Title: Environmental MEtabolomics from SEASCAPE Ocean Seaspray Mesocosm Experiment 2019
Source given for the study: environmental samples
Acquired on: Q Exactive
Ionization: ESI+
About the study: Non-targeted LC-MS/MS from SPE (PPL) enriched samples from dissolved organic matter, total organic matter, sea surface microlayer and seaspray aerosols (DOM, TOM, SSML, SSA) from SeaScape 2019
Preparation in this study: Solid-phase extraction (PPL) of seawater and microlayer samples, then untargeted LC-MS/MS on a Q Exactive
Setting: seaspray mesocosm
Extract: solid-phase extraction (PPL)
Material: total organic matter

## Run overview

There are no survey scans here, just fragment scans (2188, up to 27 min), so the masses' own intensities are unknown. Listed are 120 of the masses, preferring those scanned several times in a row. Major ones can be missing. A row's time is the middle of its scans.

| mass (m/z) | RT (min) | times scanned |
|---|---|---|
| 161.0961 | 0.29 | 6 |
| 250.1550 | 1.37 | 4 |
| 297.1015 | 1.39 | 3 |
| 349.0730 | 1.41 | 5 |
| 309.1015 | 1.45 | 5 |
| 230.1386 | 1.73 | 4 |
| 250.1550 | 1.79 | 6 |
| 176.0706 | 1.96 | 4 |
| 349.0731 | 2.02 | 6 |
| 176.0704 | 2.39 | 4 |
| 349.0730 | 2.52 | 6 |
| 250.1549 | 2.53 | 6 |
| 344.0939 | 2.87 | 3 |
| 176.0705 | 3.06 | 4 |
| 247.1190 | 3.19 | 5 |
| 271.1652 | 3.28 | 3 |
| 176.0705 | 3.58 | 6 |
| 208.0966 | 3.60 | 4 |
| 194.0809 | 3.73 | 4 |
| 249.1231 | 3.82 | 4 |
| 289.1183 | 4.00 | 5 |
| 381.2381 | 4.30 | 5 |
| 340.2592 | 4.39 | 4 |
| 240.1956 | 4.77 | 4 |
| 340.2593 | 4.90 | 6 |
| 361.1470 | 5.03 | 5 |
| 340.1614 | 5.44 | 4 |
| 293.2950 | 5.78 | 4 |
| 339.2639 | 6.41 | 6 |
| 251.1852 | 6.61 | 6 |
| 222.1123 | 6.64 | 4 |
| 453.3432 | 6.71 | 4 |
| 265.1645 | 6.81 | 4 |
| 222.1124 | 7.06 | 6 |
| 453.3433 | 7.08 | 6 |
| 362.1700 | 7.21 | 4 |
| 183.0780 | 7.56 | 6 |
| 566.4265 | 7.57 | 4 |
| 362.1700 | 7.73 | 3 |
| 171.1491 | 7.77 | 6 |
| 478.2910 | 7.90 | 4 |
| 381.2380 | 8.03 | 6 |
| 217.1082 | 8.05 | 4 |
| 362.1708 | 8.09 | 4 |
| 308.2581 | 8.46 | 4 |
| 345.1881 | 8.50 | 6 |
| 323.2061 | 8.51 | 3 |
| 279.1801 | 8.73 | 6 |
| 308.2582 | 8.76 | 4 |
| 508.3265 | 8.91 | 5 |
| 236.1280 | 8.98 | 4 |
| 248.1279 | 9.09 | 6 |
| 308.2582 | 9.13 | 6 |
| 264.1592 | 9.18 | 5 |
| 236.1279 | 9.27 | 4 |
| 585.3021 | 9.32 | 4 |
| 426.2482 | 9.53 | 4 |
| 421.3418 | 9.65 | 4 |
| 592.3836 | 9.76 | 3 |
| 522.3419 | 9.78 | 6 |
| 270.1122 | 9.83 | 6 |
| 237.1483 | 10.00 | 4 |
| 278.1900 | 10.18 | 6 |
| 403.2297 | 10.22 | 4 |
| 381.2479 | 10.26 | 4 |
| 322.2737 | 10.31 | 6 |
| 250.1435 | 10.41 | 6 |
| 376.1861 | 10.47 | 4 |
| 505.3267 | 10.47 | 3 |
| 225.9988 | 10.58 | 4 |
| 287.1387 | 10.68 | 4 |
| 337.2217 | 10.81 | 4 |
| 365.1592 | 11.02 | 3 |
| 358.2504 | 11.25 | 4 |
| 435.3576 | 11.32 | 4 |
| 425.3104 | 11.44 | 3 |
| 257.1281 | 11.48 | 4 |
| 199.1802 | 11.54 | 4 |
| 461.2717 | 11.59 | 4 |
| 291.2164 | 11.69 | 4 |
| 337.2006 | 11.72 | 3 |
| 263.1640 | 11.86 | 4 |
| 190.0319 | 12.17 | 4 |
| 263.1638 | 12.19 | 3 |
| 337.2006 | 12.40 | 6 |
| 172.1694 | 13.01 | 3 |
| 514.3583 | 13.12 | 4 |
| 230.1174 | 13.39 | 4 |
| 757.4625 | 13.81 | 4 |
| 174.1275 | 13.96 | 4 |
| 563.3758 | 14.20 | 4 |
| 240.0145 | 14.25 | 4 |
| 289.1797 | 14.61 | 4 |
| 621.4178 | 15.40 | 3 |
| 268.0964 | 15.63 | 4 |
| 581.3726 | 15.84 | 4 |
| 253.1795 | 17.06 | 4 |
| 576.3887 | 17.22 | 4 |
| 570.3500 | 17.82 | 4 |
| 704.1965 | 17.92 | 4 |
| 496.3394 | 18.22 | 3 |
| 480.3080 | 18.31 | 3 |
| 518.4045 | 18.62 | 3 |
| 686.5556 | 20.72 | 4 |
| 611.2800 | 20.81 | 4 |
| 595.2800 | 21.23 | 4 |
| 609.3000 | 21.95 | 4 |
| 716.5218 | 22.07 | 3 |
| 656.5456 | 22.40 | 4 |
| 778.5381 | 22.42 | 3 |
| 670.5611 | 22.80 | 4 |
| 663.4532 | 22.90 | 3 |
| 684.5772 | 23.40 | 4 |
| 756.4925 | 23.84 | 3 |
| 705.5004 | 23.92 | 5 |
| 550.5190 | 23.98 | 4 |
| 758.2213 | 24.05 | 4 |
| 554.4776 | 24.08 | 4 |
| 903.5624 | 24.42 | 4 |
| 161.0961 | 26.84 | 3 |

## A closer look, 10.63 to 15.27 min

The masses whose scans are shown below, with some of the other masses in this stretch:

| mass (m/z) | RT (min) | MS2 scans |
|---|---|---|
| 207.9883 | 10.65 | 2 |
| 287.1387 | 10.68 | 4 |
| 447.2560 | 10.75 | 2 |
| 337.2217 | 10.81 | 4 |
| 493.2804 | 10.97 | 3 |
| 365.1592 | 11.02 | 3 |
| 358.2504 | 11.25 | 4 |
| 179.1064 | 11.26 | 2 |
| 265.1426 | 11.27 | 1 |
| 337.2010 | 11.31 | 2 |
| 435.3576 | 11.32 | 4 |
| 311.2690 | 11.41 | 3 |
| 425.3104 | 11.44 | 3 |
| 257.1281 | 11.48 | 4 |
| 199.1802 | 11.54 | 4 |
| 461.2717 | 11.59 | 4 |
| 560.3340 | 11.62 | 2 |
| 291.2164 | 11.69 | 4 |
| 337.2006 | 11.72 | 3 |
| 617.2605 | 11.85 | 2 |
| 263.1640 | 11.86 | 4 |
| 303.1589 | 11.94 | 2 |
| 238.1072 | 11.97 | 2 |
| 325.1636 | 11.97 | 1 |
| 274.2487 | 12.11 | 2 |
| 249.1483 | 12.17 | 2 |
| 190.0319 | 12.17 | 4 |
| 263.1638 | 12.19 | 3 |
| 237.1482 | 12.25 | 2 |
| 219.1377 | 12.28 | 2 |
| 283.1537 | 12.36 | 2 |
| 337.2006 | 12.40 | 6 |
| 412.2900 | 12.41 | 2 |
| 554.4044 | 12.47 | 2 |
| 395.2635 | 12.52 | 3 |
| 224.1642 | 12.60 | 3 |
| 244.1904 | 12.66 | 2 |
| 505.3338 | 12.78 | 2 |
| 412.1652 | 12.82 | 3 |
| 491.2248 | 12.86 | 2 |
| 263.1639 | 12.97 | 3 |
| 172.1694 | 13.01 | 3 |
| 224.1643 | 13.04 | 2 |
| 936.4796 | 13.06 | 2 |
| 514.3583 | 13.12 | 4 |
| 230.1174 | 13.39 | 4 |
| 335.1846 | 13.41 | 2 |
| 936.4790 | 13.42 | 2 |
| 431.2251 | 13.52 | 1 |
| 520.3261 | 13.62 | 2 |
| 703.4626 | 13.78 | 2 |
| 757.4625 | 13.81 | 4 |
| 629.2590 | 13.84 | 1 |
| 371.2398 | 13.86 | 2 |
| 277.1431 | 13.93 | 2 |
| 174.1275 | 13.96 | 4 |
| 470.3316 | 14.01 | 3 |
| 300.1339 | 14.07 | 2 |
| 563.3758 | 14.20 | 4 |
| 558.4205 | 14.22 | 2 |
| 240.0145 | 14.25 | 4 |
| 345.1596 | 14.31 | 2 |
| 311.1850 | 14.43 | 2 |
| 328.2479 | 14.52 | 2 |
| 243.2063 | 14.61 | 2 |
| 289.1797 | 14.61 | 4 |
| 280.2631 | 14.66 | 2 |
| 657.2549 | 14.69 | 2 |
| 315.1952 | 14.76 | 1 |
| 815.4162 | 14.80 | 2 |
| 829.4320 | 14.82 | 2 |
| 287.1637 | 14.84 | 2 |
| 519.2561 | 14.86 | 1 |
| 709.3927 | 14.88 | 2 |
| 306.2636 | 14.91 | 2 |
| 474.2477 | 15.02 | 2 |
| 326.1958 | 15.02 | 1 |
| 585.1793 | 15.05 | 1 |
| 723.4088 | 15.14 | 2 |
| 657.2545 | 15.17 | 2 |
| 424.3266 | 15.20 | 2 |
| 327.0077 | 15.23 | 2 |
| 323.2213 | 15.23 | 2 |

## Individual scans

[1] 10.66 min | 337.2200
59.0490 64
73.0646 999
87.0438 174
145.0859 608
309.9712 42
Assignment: By mass alone: 87.0438 C4H7O2+, 73.0646 C4H9O+, 59.0490 C3H7O+.

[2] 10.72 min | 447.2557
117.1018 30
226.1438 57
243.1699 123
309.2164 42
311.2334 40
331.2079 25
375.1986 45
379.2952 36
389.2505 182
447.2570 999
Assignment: By mass alone: 117.1018 C5H13N2O+. Formula candidates: C18H35N6O7+, score 0.24.

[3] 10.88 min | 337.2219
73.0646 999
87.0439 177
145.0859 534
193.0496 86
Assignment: Tentative composition C16H33O7+.
Peaks: m/z 145.0859 C7H13O3+; m/z 87.0439 C4H7O2+; m/z 73.0646 C4H9O+

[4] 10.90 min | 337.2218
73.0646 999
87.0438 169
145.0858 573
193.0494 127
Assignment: Tentative composition C16H33O7+.
Peaks: m/z 145.0858 C7H13O3+; m/z 87.0438 C4H7O2+; m/z 73.0646 C4H9O+

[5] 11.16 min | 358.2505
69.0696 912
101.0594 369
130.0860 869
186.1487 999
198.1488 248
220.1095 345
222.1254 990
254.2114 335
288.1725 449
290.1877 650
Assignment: Probably not a sample metabolite as such: calcium adduct ion, CaC17H38N2O3+.

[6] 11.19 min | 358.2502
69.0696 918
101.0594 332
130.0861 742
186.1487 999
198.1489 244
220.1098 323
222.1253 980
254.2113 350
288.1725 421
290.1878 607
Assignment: Probably not a sample metabolite as such: calcium adduct ion, CaC17H38N2O3+.

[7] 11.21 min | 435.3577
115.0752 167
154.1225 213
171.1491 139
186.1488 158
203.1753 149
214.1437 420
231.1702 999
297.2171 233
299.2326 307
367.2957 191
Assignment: Tentative composition C26H47N2O3+.
Peaks: m/z 367.2957 C21H39N2O3+ (C5H8 lost); m/z 299.2326 C16H31N2O3+; m/z 297.2171 C16H29N2O3+; m/z 231.1702 C11H23N2O3+; m/z 214.1437 C11H20NO3+; m/z 203.1753 C10H23N2O2+; m/z 186.1488 C10H20NO2+; m/z 171.1491 C9H19N2O+; m/z 154.1225 C9H16NO+; m/z 115.0752 C6H11O2+

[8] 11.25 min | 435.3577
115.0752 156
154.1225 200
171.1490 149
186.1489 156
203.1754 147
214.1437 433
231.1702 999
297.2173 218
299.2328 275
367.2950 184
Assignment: Tentative composition C26H47N2O3+.
Peaks: m/z 367.2950 C21H39N2O3+ (C5H8 lost); m/z 299.2328 C16H31N2O3+; m/z 297.2173 C16H29N2O3+; m/z 231.1702 C11H23N2O3+; m/z 214.1437 C11H20NO3+; m/z 203.1754 C10H23N2O2+; m/z 186.1489 C10H20NO2+; m/z 171.1490 C9H19N2O+; m/z 154.1225 C9H16NO+; m/z 115.0752 C6H11O2+

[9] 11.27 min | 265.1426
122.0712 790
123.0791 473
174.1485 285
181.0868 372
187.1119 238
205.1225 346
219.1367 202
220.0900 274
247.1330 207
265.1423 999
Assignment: Ion C15H21O4+, likely [M+H]+ of C15H20O4; structure open.

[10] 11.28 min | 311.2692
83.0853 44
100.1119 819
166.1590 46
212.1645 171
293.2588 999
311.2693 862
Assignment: [M+H]+ of C18H34N2O2; best candidate, uncertain: 1,8-diazacycloicosane-9,20-dione, O=C1CCCCCCCCCCC(=O)NCCCCCCN1.
Peaks: m/z 311.2693 C18H35N2O2+ precursor; m/z 293.2588 C18H33N2O+ (H2O lost); m/z 212.1645 C12H22NO2+ (C6H13N lost); m/z 166.1590 C11H20N+; m/z 100.1119 C6H14N+; m/z 83.0853 C6H11+
Candidates for C18H34N2O2 [M+H]+, with the chance of each: 1,8-diazacycloicosane-9,20-dione, O=C1CCCCCCCCCCC(=O)NCCCCCCN1 0.52; other 0.48

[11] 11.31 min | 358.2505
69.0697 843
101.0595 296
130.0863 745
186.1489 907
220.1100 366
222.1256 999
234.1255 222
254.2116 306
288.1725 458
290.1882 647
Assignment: Probably not a sample metabolite as such: calcium adduct ion, CaC17H38N2O3+.

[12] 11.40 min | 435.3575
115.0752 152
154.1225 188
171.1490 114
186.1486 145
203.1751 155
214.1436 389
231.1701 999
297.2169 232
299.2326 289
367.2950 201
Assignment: Tentative composition C26H47N2O3+.
Peaks: m/z 367.2950 C21H39N2O3+ (C5H8 lost); m/z 299.2326 C16H31N2O3+; m/z 297.2169 C16H29N2O3+; m/z 231.1701 C11H23N2O3+; m/z 214.1436 C11H20NO3+; m/z 203.1751 C10H23N2O2+; m/z 186.1486 C10H20NO2+; m/z 171.1490 C9H19N2O+; m/z 154.1225 C9H16NO+; m/z 115.0752 C6H11O2+

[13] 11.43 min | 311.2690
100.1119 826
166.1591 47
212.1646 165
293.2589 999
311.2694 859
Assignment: [M+H]+ of C18H34N2O2; best candidate, uncertain: 1,8-diazacycloicosane-9,20-dione, O=C1CCCCCCCCCCC(=O)NCCCCCCN1.
Peaks: m/z 311.2694 C18H35N2O2+ precursor; m/z 293.2589 C18H33N2O+ (H2O lost); m/z 212.1646 C12H22NO2+ (C6H13N lost); m/z 166.1591 C11H20N+; m/z 100.1119 C6H14N+
Candidates for C18H34N2O2 [M+H]+, with the chance of each: 1,8-diazacycloicosane-9,20-dione, O=C1CCCCCCCCCCC(=O)NCCCCCCN1 0.52; other 0.48

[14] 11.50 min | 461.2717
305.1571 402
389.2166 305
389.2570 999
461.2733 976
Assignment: Composition C21H42NaO9+; not identified further. This scan alone may not settle the call.

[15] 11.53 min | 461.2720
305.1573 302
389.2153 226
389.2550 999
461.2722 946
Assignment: Ion C21H42NaO9+, likely [M+Na]+ of C21H42O9; structure open.

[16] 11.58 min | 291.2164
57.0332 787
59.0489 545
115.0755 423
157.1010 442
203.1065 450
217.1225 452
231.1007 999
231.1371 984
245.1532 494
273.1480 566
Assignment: Tentative composition C15H31O5+.

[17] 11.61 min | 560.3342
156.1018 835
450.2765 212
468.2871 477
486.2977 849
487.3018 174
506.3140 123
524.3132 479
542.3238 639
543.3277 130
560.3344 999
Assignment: Neutral losses: H2O to 542.3238, 2 H2O to 524.3132. By mass alone: 156.1018 C8H14NO2+.

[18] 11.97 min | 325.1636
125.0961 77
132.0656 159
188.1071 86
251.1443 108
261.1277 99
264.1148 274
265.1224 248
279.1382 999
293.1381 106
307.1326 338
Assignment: Neutral losses: CH4O to 293.1381. By mass alone: 132.0656 C5H10NO3+, 125.0961 C8H13O+.

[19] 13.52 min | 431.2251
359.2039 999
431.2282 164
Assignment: Formula candidates: C19H36NaO9+, score 0.33.

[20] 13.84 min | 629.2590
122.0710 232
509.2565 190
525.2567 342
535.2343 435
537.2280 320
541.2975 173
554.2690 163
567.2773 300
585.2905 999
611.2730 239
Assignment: By mass alone: 122.0710 C6H8N3+.

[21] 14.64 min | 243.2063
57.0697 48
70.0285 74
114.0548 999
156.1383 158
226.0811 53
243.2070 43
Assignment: [M+H]+ of C13H26N2O2; best candidate, uncertain: N,N-dibutylmorpholine-4-carboxamide, CCCCN(CCCC)C(=O)N1CCOCC1.
Peaks: m/z 243.2070 C13H27N2O2+ precursor; m/z 156.1383 C9H18NO+ (C4H9NO lost); m/z 114.0548 C5H8NO2+; m/z 70.0285 C3H4NO+; m/z 57.0697 C4H9+
Candidates for C13H26N2O2 [M+H]+, with the chance of each: N,N-dibutylmorpholine-4-carboxamide, CCCCN(CCCC)C(=O)N1CCOCC1 0.52; other 0.48

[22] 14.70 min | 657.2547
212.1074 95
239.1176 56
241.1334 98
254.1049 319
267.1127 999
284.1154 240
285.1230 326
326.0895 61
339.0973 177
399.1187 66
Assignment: Tentative composition C35H37N4O9+.
Peaks: m/z 399.1187 C20H19N2O7+; m/z 339.0973 C18H15N2O5+; m/z 285.1230 C16H17N2O3+; m/z 284.1154 C16H16N2O3+•; m/z 267.1127 C16H15N2O2+; m/z 254.1049 C15H14N2O2+•; m/z 241.1334 C15H17N2O+; m/z 239.1176 C15H15N2O+; m/z 212.1074 C14H14NO+

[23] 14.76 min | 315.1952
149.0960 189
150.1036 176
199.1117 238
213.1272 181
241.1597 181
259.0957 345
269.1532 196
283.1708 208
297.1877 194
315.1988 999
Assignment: Neutral losses: C2H6O to 269.1532. By mass alone: 149.0960 C10H13O+.

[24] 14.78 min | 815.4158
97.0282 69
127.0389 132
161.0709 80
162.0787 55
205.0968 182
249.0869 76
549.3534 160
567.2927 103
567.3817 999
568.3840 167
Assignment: By mass alone: 127.0389 C6H7O3+, 97.0282 C5H5O2+.

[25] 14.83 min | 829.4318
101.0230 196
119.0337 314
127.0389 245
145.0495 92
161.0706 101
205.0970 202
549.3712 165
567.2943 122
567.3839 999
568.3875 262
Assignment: By mass alone: 145.0495 C6H9O4+, 127.0389 C6H7O3+, 119.0337 C4H7O4+, 101.0230 C4H5O3+.

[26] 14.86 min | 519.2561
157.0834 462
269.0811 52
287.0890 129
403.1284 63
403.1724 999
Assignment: Tentative composition C26H40NaO9+.
Peaks: m/z 403.1724 C20H28NaO7+; m/z 287.0890 C14H16NaO5+; m/z 269.0811 C16H13O4+; m/z 157.0834 C6H14NaO3+

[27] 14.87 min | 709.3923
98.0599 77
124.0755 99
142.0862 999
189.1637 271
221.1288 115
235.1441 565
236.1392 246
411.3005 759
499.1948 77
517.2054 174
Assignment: By mass alone: 142.0862 C7H12NO2+, 124.0755 C7H10NO+, 98.0599 C5H8NO+.

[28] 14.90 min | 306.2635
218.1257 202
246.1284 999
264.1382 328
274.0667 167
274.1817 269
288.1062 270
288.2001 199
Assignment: Tentative composition C16H36NO4+. This scan alone may not settle the call.

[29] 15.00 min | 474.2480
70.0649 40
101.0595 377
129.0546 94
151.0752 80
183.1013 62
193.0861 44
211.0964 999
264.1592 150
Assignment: Formula candidates: C26H36NO7+, score 0.88. If C26H36NO7+: assigned ions: 264.1592 C15H22NO3+, 211.0964 C11H15O4+, 193.0861 C11H13O3+, 183.1013 C10H15O3+, 151.0752 C9H11O2+, 129.0546 C6H9O3+, 101.0595 C5H9O2+.

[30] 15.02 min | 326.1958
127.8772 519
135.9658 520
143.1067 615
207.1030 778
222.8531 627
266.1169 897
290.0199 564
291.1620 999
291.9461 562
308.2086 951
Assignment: Tentative composition C17H28NO5+. This scan alone may not settle the call.

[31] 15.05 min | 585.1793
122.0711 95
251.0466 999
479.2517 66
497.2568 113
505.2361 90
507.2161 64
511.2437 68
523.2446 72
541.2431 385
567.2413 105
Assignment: By mass alone: 122.0711 C6H8N3+.

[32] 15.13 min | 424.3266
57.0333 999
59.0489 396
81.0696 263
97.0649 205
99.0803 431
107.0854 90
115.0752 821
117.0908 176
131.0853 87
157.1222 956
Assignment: [M+NH4]+ of C21H42O7; best candidate, uncertain: C=CCOCC(C)OCC(C)OCC(C)OCC(C)OCC(C)OCC(C)O.
Peaks: m/z 157.1222 C9H17O2+; m/z 131.0853 C10H11+; m/z 117.0908 C6H13O2+; m/z 115.0752 C6H11O2+; m/z 107.0854 C8H11+; m/z 99.0803 C6H11O+; m/z 97.0649 C6H9O+; m/z 81.0696 C6H9+; m/z 59.0489 C3H7O+; m/z 57.0333 C3H5O+
Candidates for C21H42O7 [M+NH4]+, with the chance of each: C=CCOCC(C)OCC(C)OCC(C)OCC(C)OCC(C)OCC(C)O 0.62; C=CCOC(C)COC(C)COC(C)COC(C)COC(C)COC(C)CO (in silico) 0.03; other 0.35

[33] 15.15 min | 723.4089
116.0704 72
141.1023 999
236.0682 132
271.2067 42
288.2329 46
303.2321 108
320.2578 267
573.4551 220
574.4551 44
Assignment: By mass alone: 141.1023 C7H13N2O+, 116.0704 C5H10NO2+.

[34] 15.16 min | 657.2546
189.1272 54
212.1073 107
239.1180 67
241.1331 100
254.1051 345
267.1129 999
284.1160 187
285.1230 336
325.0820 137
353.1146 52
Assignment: Tentative composition C35H37N4O9+. Class: Tetrapyrroles and derivatives.
Peaks: m/z 325.0820 C17H13N2O5+; m/z 285.1230 C16H17N2O3+; m/z 284.1160 C16H16N2O3+•; m/z 267.1129 C16H15N2O2+; m/z 254.1051 C15H14N2O2+•; m/z 241.1331 C15H17N2O+; m/z 239.1180 C15H15N2O+; m/z 212.1073 C14H14NO+; m/z 189.1272 C13H17O+

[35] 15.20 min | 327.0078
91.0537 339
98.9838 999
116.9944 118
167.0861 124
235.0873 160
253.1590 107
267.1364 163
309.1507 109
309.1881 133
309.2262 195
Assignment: Tentative composition C9H19Cl3O4P+.
Peaks: m/z 91.0537 C7H7+
Candidates for C9H18Cl3O4P [M+H]+, with the chance of each: Tris(2-chloropropyl) phosphate, CC(Cl)COP(=O)(OCC(C)Cl)OCC(C)Cl 0.14; Tris(1-chloro-2-propyl)phosphate, CC(CCl)OP(=O)(OC(C)CCl)OC(C)CCl 0.11; CC(C)(CCl)C(CCCl)(CCCl)OP(=O)(O)O 0.05; bis(1-chloropropan-2-yl) 2-chloropropyl phosphate, CC(Cl)COP(=O)(OC(C)CCl)OC(C)CCl 0.05; other 0.65

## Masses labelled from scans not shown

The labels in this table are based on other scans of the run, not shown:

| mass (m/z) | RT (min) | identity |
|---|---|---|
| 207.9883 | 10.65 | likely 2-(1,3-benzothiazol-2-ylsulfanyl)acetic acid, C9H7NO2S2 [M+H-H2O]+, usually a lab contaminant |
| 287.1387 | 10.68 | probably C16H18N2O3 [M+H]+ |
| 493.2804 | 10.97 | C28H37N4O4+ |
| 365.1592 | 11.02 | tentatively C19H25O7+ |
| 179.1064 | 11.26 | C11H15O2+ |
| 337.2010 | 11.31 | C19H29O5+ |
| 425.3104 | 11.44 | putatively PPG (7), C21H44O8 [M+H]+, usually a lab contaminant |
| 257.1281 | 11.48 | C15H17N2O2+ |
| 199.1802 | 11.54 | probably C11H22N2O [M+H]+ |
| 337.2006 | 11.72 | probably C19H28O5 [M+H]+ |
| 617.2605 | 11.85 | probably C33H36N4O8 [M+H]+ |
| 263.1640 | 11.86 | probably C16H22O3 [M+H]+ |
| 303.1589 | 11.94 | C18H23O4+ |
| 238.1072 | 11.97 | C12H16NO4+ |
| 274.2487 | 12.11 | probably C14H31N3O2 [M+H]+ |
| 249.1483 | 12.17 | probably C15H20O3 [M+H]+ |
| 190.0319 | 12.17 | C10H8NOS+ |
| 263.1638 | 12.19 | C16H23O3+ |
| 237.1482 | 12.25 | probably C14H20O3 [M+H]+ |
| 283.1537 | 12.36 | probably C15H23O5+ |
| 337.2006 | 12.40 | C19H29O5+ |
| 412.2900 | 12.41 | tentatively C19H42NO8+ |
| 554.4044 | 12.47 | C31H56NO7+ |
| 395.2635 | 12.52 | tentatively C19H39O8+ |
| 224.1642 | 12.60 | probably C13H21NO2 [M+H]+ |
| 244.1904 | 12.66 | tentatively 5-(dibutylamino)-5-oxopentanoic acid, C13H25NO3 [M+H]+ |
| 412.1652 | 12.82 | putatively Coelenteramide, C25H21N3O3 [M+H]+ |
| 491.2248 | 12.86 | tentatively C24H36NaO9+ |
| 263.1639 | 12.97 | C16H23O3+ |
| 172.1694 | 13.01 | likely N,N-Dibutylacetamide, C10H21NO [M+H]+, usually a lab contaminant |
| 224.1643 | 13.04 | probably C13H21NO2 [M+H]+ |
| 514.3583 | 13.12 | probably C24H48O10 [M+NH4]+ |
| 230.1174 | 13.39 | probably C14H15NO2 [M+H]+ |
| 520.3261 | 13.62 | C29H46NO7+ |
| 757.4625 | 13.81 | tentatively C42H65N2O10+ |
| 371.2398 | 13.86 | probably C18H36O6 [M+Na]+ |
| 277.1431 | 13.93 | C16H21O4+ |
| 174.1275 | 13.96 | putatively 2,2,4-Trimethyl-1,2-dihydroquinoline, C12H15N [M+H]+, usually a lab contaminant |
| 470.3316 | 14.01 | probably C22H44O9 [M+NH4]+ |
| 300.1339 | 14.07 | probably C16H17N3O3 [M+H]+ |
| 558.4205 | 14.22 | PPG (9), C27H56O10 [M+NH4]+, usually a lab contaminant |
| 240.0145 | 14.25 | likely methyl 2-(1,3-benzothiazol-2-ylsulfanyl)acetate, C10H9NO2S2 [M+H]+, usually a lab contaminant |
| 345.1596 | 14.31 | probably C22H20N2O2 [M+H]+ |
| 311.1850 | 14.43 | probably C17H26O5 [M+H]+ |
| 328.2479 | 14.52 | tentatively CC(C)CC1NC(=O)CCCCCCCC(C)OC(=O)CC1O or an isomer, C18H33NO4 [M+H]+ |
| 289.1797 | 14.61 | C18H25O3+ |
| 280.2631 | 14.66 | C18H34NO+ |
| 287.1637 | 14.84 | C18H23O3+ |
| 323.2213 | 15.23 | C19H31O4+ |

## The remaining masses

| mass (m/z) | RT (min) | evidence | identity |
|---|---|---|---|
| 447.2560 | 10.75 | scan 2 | not assigned |
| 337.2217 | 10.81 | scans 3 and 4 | tentatively C16H33O7+ |
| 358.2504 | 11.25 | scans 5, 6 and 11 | probably a calcium adduct ion |
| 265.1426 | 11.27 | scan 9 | probably C15H20O4 [M+H]+ |
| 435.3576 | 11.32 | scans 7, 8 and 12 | tentatively C26H47N2O3+ |
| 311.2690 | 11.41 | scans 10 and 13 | tentatively 1,8-diazacycloicosane-9,20-dione, C18H34N2O2 [M+H]+, usually a lab contaminant |
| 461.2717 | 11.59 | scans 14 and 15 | probably C21H42O9 [M+Na]+ |
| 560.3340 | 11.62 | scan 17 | not assigned |
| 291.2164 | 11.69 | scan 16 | tentatively C15H31O5+ |
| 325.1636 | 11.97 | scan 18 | not assigned |
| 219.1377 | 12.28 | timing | probably [M+H-H2O]+ of the molecule that gives 237.1482 (C14H20O3) |
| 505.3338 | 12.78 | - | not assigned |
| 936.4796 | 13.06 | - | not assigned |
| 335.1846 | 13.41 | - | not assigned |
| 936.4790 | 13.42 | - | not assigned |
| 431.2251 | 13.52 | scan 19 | not assigned |
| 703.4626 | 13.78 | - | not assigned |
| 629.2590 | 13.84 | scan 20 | not assigned |
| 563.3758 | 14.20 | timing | probably [M+Na]+ of the molecule that gives 558.4205 (PPG (9)), usually a lab contaminant |
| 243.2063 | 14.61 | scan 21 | tentatively N,N-dibutylmorpholine-4-carboxamide, C13H26N2O2 [M+H]+, usually a lab contaminant |
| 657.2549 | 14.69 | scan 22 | tentatively C35H37N4O9+ |
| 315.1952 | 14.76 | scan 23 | not assigned |
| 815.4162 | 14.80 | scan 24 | not assigned |
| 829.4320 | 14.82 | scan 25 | not assigned |
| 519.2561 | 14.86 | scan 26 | tentatively C26H40NaO9+ |
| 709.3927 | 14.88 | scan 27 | not assigned |
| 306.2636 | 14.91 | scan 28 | tentatively C16H36NO4+ |
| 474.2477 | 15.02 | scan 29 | not assigned |
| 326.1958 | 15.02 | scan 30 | tentatively C17H28NO5+ |
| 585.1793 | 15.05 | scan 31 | not assigned |
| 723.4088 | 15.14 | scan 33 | not assigned |
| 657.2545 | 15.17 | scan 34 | tentatively C35H37N4O9+ |
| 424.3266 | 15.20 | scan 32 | tentatively C=CCOCC(C)OCC(C)OCC(C)OCC(C)OCC(C)OCC(C)O, C21H42O7 [M+NH4]+, usually a lab contaminant |
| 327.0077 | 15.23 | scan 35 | tentatively C9H19Cl3O4P+ |

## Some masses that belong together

- At 12.25 min, 2 masses probably come from one molecule, C14H20O3: 237.1482 [M+H]+ and 219.1377 [M+H-H2O]+.
- At 14.22 min, 2 masses probably come from one molecule, PPG (9) (C27H56O10), usually a lab contaminant: 558.4205 [M+NH4]+ and 563.3758 [M+Na]+.